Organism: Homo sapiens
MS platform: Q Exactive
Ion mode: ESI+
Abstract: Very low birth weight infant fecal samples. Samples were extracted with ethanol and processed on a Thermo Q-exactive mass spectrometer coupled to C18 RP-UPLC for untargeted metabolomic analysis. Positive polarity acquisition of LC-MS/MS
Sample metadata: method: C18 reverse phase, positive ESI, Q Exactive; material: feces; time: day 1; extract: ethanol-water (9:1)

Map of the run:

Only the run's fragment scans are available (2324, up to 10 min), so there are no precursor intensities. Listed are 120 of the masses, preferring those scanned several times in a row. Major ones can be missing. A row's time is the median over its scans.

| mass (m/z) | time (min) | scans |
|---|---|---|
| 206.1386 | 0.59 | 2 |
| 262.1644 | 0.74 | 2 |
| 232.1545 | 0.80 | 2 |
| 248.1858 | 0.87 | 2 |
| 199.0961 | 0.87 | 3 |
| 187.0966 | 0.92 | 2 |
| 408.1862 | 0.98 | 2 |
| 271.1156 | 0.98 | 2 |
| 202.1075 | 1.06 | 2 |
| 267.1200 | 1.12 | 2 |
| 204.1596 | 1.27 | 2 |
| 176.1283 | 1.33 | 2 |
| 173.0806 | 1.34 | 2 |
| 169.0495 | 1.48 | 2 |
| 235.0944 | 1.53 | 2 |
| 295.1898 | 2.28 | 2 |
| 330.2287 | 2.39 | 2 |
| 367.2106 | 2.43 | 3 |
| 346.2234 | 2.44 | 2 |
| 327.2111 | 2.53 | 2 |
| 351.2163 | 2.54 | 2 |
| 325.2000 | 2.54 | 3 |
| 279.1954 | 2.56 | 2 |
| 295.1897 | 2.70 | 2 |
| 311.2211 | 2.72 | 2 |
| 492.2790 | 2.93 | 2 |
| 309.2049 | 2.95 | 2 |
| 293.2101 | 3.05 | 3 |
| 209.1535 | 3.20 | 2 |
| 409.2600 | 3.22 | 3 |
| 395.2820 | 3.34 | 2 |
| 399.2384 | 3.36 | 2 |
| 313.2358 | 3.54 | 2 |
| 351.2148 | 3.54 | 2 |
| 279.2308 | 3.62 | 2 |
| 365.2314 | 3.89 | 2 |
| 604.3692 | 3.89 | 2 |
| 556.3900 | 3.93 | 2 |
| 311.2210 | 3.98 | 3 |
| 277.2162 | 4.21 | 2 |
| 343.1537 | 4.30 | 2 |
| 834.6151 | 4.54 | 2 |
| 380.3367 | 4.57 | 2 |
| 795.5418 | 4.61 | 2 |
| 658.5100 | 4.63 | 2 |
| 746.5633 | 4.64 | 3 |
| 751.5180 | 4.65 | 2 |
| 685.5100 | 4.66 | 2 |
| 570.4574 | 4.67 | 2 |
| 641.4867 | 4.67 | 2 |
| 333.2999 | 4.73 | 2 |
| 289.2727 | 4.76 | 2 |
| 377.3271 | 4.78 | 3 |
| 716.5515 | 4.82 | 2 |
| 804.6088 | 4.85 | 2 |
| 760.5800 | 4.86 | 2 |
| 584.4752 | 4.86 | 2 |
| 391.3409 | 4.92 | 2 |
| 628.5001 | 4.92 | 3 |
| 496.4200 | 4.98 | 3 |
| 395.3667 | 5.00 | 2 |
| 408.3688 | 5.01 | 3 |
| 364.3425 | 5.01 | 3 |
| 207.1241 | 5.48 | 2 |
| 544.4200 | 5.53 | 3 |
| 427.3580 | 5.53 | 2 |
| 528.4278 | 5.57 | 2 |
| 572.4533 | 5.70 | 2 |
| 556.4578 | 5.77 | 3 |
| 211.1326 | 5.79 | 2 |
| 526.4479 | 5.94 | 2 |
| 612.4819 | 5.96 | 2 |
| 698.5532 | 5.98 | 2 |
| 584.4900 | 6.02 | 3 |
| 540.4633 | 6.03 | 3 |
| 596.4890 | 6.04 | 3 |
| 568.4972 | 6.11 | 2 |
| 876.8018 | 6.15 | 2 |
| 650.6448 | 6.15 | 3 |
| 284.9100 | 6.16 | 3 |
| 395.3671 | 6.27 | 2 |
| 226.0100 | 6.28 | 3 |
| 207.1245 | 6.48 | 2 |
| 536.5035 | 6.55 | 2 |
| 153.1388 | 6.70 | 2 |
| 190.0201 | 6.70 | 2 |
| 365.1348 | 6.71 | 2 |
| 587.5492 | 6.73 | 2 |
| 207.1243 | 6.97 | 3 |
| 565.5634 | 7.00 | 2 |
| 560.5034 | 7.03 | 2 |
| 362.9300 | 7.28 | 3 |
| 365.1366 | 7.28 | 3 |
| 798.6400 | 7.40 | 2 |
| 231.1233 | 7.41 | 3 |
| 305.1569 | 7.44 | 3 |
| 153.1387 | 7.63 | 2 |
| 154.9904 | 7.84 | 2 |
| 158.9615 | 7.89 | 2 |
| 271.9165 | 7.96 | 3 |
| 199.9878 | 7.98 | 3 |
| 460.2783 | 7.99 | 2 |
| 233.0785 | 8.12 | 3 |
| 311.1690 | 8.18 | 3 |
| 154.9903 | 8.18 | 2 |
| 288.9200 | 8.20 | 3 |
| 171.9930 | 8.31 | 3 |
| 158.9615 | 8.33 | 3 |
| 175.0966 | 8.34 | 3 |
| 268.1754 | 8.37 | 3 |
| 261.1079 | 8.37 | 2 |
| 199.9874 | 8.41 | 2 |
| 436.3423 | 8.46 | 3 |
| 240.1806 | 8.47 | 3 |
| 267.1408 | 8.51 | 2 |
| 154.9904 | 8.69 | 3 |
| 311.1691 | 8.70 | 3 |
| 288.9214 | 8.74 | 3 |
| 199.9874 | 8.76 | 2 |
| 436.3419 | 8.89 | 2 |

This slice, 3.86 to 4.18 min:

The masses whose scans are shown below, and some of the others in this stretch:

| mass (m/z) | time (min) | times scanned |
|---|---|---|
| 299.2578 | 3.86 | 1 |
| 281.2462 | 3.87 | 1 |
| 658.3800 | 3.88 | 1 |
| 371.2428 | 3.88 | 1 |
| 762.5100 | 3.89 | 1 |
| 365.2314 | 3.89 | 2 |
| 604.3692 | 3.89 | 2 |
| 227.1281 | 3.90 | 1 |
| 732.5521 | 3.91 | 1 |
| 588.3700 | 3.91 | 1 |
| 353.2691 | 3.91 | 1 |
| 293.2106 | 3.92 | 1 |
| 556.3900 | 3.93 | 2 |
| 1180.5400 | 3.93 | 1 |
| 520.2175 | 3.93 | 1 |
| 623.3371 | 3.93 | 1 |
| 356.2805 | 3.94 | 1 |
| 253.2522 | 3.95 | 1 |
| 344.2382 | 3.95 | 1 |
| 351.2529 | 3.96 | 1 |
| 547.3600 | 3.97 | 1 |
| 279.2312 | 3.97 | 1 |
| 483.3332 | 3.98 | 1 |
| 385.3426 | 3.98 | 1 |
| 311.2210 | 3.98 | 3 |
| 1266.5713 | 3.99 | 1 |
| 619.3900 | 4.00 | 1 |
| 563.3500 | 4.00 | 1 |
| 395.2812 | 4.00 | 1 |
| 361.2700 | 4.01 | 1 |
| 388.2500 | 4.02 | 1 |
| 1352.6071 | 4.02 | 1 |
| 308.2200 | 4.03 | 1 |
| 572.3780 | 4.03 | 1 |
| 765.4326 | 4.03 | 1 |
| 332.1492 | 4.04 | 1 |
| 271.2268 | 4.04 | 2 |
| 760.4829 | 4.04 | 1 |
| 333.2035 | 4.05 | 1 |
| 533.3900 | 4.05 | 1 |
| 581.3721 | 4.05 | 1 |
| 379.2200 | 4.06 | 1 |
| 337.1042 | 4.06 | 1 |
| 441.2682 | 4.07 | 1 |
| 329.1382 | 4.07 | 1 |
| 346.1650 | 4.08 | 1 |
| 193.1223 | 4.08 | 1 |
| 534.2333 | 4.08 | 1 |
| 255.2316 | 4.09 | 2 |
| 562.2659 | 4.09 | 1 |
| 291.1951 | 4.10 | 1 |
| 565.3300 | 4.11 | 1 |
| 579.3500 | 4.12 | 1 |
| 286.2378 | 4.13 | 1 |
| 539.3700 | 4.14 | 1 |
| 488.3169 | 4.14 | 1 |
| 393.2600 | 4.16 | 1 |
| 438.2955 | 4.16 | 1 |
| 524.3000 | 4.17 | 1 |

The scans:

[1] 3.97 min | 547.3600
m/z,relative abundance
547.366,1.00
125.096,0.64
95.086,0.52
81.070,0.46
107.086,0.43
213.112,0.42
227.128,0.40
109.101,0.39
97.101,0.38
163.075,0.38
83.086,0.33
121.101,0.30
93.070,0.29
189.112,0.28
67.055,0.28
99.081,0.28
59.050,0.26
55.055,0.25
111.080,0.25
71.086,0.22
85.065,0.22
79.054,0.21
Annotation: Fragments with one fitting formula: 109.101 C8H13+, 107.086 C8H11+, 97.101 C7H13+, 95.086 C7H11+, 81.070 C6H9+. Ranked ion formulas (unconfirmed): C32H51O7+, score 0.27. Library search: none.

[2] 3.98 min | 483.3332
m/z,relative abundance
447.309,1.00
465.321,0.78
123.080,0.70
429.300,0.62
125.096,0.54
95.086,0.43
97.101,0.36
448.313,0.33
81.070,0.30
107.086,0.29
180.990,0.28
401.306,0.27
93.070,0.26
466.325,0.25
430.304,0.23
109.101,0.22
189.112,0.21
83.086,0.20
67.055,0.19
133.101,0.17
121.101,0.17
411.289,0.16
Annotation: Mass differences fit H2O to 465.321, 3 H2O to 429.300. Tentative composition C27H47O7+. A better scan would help confirm this.

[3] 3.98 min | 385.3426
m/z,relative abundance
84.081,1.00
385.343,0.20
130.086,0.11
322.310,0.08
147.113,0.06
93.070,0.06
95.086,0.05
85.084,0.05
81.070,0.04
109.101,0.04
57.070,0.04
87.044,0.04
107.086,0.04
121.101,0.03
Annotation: Assigned ions: 322.310 C21H40NO+, 147.113 C6H15N2O2+, 130.086 C6H12NO2+, 95.086 C7H11+, 93.070 C7H9+, 84.081 C5H10N+. Likely formula C22H44N2O3 ([M+H]+, ion C22H45N2O3+). Class: Carboxylic acids and derivatives.
Candidates for C22H44N2O3 [M+H]+, with the chance of each:
  2-amino-6-(hexadecanoylamino)hexanoic acid, CCCCCCCCCCCCCCCC(=O)NCCCCC(N)C(=O)O: 0.18
  Lys-C16:0, CCCCCCCCCCCCCCCC(=O)NC(CCCCN)C(=O)O: 0.12
  something else: 0.70

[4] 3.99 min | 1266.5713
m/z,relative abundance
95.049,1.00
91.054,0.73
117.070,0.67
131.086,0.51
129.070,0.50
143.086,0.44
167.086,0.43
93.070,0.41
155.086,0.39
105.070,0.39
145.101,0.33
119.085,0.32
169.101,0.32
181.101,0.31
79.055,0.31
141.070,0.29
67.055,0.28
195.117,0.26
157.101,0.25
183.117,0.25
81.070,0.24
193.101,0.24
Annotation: Fragments with one fitting formula: 143.086 C11H11+, 131.086 C10H11+, 129.070 C10H9+, 117.070 C9H9+, 91.054 C7H7+. Often a marker: 91.054 (benzyl or tropylium); isomers are possible. No formula scored well. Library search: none.

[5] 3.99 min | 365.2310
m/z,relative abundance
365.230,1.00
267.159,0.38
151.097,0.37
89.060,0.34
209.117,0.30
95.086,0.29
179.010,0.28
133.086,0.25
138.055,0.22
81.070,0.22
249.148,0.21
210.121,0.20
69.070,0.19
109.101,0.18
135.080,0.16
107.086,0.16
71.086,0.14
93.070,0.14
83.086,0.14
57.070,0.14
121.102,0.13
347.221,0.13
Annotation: Mass differences fit H2O to 347.221. The ion is C21H33O5+. A better scan would help confirm this.

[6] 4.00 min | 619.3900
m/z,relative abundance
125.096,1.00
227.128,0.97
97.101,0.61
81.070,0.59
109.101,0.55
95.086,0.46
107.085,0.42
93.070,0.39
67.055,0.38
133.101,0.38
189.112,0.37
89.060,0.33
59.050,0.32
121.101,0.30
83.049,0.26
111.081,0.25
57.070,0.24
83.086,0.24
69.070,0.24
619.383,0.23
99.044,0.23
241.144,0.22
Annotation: Tentative composition C31H56NO11+. The selected precursor is its M+1 isotope peak.

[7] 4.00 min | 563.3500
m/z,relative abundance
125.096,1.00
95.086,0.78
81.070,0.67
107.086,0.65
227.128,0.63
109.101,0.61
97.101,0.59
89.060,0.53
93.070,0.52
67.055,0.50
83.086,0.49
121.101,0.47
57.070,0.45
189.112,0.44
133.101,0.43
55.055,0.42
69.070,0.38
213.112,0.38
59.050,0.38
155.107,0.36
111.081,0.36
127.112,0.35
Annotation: Fragments with one fitting formula: 109.101 C8H13+, 107.086 C8H11+, 97.101 C7H13+, 95.086 C7H11+, 81.070 C6H9+. No formula scored well. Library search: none.

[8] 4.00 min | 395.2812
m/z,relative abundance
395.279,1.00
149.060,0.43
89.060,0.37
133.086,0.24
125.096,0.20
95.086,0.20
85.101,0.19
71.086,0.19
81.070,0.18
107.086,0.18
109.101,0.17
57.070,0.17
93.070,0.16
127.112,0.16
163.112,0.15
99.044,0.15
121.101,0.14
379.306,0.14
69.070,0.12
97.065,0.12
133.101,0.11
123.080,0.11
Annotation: Tentative composition C23H39O5+. A better scan would help confirm this.

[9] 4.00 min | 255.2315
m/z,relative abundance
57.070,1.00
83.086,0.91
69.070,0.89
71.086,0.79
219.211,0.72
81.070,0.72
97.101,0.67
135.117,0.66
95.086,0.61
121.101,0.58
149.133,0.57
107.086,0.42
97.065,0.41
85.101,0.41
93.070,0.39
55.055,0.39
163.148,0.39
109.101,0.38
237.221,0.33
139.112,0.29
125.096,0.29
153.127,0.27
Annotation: Fragments: 83.086 C6H11+, 71.086 C5H11+, 69.070 C5H9+, 57.070 C4H9+. The ion is C16H31O2+. Class: Fatty Acyls.

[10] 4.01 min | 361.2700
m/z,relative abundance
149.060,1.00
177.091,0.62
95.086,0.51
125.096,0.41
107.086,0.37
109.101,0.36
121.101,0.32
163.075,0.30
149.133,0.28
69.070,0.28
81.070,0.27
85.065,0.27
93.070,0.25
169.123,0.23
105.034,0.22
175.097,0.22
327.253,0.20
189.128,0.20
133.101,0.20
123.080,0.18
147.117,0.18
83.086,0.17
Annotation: Tentative composition C18H37N2O5+. Another ion of the same compound would help confirm this.

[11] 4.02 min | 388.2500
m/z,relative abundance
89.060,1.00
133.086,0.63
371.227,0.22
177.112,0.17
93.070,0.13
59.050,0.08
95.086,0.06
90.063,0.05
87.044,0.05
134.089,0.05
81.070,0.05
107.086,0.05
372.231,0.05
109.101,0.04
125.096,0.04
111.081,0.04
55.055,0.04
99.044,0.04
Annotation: Ranked ion formulas (unconfirmed): C20H38NO4S+, score 0.78. Under C20H38NO4S+: assigned product ions: 371.227 C20H35O4S+, 95.086 C7H11+, 93.070 C7H9+, 87.044 C4H7O2+, 81.070 C6H9+, 59.050 C3H7O+. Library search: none.

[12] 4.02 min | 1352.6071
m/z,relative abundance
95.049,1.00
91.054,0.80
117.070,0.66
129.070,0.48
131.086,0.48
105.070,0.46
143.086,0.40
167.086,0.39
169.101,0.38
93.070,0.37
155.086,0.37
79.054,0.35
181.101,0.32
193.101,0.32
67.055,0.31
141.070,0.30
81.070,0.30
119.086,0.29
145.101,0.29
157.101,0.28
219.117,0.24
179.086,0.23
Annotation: Fragments with one fitting formula: 131.086 C10H11+, 129.070 C10H9+, 117.070 C9H9+, 105.070 C8H9+, 91.054 C7H7+. Often a marker: 91.054 (benzyl or tropylium); isomers are possible. No formula scored well. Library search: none.

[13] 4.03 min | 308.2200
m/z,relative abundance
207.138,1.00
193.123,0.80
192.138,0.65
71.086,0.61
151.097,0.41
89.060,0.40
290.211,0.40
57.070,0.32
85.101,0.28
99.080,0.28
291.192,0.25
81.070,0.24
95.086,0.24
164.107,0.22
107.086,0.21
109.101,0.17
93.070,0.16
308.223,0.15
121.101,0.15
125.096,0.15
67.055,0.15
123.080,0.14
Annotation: Assigned ions: 207.138 C13H19O2+, 193.123 C12H17O2+. The ion is C18H30NO3+.

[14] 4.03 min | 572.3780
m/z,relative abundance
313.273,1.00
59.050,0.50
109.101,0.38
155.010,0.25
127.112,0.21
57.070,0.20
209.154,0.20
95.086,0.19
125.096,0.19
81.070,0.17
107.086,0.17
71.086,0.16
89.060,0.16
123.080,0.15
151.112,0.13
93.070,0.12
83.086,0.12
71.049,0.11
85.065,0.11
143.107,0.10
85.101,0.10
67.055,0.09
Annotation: Tentative composition C30H54NO9+. Another ion of the same compound would help confirm this.

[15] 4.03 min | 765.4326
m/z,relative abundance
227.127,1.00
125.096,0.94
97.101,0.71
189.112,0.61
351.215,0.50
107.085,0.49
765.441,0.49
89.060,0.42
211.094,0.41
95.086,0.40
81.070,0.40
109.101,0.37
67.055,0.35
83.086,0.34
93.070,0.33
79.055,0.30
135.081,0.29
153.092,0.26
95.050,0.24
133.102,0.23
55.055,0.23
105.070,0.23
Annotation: Fragments with one fitting formula: 107.085 C8H11+, 97.101 C7H13+, 95.086 C7H11+, 89.060 C4H9O2+, 81.070 C6H9+. Often a marker: 89.060 (polyethylene glycol unit); isomers are possible. No formula scored well. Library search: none.

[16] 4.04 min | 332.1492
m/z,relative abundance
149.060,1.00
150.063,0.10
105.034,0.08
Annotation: Assigned product ions: 149.060 C9H9O2+, 105.034 C7H5O+. [M+NH4]+ of C18H18O5; best candidate, uncertain: Diethylene glycol dibenzoate, O=C(OCCOCCOC(=O)c1ccccc1)c1ccccc1. Class: Benzene and substituted derivatives.
Candidates for C18H18O5 [M+NH4]+, with the chance of each:
  Diethylene glycol dibenzoate, O=C(OCCOCCOC(=O)c1ccccc1)c1ccccc1: 0.69
  something else: 0.31

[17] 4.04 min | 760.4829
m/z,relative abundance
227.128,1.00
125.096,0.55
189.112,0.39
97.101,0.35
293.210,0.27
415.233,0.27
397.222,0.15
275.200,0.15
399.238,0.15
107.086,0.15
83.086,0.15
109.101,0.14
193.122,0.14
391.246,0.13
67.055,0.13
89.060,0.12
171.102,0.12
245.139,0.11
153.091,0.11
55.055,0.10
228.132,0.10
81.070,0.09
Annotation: Assigned product ions: 227.128 C12H19O4+, 125.096 C8H13O+. Likely formula C39H66O13 ([M+NH4]+, ion C39H70NO13+).

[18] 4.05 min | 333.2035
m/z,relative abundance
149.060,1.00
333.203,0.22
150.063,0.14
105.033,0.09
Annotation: The ion is C18H30NaO4+. Another ion of the same compound would help confirm this.

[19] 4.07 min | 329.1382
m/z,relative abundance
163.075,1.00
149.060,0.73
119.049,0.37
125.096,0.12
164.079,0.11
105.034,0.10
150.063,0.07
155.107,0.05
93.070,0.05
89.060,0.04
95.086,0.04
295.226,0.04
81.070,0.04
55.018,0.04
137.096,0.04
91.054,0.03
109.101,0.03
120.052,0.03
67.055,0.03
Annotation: Assigned product ions: 163.075 C10H11O2+, 155.107 C9H15O2+, 149.060 C9H9O2+, 125.096 C8H13O+, 119.049 C8H7O+, 105.034 C7H5O+. Likely formula C19H20O5 ([M+H]+, ion C19H21O5+).

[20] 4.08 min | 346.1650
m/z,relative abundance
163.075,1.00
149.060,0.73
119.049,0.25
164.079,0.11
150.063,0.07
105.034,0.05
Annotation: Elutes with scan 19, and together they fit one molecule, C19H20O5, as [M+H]+ there and [M+NH4]+ here. Fragments: 163.075 C10H11O2+, 149.060 C9H9O2+, 119.049 C8H7O+. [M+NH4]+ of C19H20O5; a weak lead is 2-(2-benzoyloxyethoxy)ethyl 4-methylbenzoate, Cc1ccc(C(=O)OCCOCCOC(=O)c2ccccc2)cc1 or something close to it.
Candidates for C19H20O5 [M+NH4]+, with the chance of each:
  2-(2-benzoyloxyethoxy)ethyl 4-methylbenzoate, Cc1ccc(C(=O)OCCOCCOC(=O)c2ccccc2)cc1: 0.39
  Cc1cccc(C(=O)OCCOCCOC(=O)c2ccccc2)c1 (in silico): 0.04
  something else: 0.57

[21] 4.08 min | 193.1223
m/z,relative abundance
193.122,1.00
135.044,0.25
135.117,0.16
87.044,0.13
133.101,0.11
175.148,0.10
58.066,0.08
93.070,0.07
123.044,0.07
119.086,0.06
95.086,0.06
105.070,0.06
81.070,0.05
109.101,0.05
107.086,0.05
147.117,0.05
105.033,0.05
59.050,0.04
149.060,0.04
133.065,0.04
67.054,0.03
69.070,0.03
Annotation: Assigned product ions: 135.117 C10H15+, 135.044 C8H7O2+, 133.101 C10H13+, 123.044 C7H7O2+, 93.070 C7H9+, 87.044 C4H7O2+. Likely formula C12H16O2 ([M+H]+, ion C12H17O2+).

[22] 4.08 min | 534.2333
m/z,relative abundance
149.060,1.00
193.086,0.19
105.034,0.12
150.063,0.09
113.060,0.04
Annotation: Assigned ions: 193.086 C11H13O3+, 149.060 C9H9O2+, 113.060 C6H9O2+, 105.034 C7H5O+. Likely formula C27H32O10 ([M+NH4]+, ion C27H36NO10+). Class: Benzene and substituted derivatives.
Candidates for C27H32O10 [M+NH4]+, with the chance of each:
  O=C(CCCC(=O)OCCOCCOC(=O)c1ccccc1)OCCOCCOC(=O)c1ccccc1 (in silico): 0.20
  something else: 0.80

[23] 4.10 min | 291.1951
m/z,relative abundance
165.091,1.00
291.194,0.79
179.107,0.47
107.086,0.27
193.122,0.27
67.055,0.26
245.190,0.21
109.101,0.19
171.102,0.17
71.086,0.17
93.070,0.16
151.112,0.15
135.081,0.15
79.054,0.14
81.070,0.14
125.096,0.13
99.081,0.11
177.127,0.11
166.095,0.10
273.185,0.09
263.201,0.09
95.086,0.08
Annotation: Assigned product ions: 193.122 C12H17O2+, 179.107 C11H15O2+, 165.091 C10H13O2+, 107.086 C8H11+. The ion is C18H27O3+.

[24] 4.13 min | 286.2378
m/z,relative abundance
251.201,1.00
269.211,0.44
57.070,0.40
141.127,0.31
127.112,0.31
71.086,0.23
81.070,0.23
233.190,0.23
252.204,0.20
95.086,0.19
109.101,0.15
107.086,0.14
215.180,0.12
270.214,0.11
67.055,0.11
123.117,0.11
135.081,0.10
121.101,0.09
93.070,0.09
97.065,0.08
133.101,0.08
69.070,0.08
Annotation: Assigned ions: 269.211 C16H29O3+, 251.201 C16H27O2+, 141.127 C9H17O+, 127.112 C8H15O+, 71.086 C5H11+, 57.070 C4H9+. The ion is C16H32NO3+.

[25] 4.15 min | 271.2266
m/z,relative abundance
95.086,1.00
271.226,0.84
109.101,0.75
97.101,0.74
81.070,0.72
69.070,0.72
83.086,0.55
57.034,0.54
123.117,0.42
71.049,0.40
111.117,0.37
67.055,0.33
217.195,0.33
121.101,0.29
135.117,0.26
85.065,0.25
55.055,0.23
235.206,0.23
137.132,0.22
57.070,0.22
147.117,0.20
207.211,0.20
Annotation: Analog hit: FA 18:2;O | [M+H]+ | delta -26.0157 | -C2H2. 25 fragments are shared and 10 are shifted. Ion C16H31O3+, neutral C16H30O3. Reads as C2H2 fewer. Treat the relationship as a lead only.

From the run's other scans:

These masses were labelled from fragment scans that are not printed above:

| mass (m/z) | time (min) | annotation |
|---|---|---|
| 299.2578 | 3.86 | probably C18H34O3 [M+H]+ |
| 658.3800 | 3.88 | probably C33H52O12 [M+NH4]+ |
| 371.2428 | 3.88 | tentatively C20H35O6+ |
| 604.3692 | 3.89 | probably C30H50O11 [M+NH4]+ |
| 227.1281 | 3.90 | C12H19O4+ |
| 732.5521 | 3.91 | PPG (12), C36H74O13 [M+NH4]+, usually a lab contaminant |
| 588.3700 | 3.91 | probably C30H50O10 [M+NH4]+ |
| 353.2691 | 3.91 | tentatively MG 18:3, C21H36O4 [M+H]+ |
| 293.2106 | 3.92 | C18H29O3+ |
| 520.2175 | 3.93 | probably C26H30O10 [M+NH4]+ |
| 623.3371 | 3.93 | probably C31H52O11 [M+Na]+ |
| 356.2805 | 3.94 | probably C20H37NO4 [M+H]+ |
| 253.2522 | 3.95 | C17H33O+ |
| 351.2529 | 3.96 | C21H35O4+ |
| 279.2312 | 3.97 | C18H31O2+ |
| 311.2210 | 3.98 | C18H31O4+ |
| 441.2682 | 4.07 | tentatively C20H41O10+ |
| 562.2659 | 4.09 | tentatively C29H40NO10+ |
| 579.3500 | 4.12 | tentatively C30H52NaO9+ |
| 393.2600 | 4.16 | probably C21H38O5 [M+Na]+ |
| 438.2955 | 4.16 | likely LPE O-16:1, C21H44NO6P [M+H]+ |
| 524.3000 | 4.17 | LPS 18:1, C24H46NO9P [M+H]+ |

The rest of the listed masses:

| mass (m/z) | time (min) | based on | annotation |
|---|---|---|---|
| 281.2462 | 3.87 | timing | probably [M+H-H2O]+ of the molecule that gives 299.2578 (C18H34O3) |
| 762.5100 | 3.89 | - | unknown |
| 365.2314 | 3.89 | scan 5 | probably C21H33O5+ |
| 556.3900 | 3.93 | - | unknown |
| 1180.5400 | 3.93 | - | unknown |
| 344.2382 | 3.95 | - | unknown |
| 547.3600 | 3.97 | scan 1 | unknown |
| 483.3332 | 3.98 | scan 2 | tentatively C27H47O7+ |
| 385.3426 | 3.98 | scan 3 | probably C22H44N2O3 [M+H]+ |
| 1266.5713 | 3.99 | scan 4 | unknown |
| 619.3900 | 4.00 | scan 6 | perhaps an isotope peak of C31H56NO11+ |
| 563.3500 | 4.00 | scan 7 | unknown |
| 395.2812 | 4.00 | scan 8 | tentatively C23H39O5+ |
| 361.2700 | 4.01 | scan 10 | tentatively C18H37N2O5+ |
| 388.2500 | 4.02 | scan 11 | unknown |
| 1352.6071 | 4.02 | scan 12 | unknown |
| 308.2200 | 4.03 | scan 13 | C18H30NO3+ |
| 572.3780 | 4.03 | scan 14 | tentatively C30H54NO9+ |
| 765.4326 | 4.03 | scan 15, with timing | probably [M+Na]+ of the molecule that gives 760.4829 (C39H66O13) |
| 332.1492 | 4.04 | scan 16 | tentatively Diethylene glycol dibenzoate, C18H18O5 [M+NH4]+, usually a lab contaminant |
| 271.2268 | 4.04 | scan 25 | probably C16H30O3 [M+H]+ |
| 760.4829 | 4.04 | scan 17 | probably C39H66O13 [M+NH4]+ |
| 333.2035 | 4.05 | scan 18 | probably C18H30NaO4+ |
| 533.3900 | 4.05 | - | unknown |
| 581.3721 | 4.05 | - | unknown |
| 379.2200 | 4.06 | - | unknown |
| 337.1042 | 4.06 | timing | probably [M+Na]+ of the molecule that gives 332.1492 (tentatively Diethylene glycol dibenzoate), usually a lab contaminant |
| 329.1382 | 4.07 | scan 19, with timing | probably [M+H]+ of the molecule that gives 346.1650 (tentatively 2-(2-benzoyloxyethoxy)ethyl 4-methylbenzoate or an isomer), usually a lab contaminant |
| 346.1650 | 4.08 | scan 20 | tentatively 2-(2-benzoyloxyethoxy)ethyl 4-methylbenzoate or an isomer, C19H20O5 [M+NH4]+, usually a lab contaminant |
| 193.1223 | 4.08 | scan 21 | probably C12H16O2 [M+H]+ |
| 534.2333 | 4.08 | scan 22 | probably C27H32O10 [M+NH4]+ |
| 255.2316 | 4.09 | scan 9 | C16H31O2+ |
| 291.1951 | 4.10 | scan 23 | C18H27O3+ |
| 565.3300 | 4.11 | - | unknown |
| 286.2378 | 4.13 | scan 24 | C16H32NO3+ |
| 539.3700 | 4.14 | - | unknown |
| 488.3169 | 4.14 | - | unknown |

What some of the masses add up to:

- At 3.86 min, 2 masses probably come from one molecule, C18H34O3: 299.2578 [M+H]+ and 281.2462 [M+H-H2O]+.
- At 4.04 min, 2 masses probably come from one molecule, tentatively Diethylene glycol dibenzoate (C18H18O5), usually a lab contaminant: 332.1492 [M+NH4]+ and 337.1042 [M+Na]+.
- At 4.04 min, 2 masses probably come from one molecule, C39H66O13: 760.4829 [M+NH4]+ and 765.4326 [M+Na]+.
- At 4.08 min, 2 masses probably come from one molecule, tentatively 2-(2-benzoyloxyethoxy)ethyl 4-methylbenzoate or an isomer (C19H20O5), usually a lab contaminant: 346.1650 [M+NH4]+ and 329.1382 [M+H]+.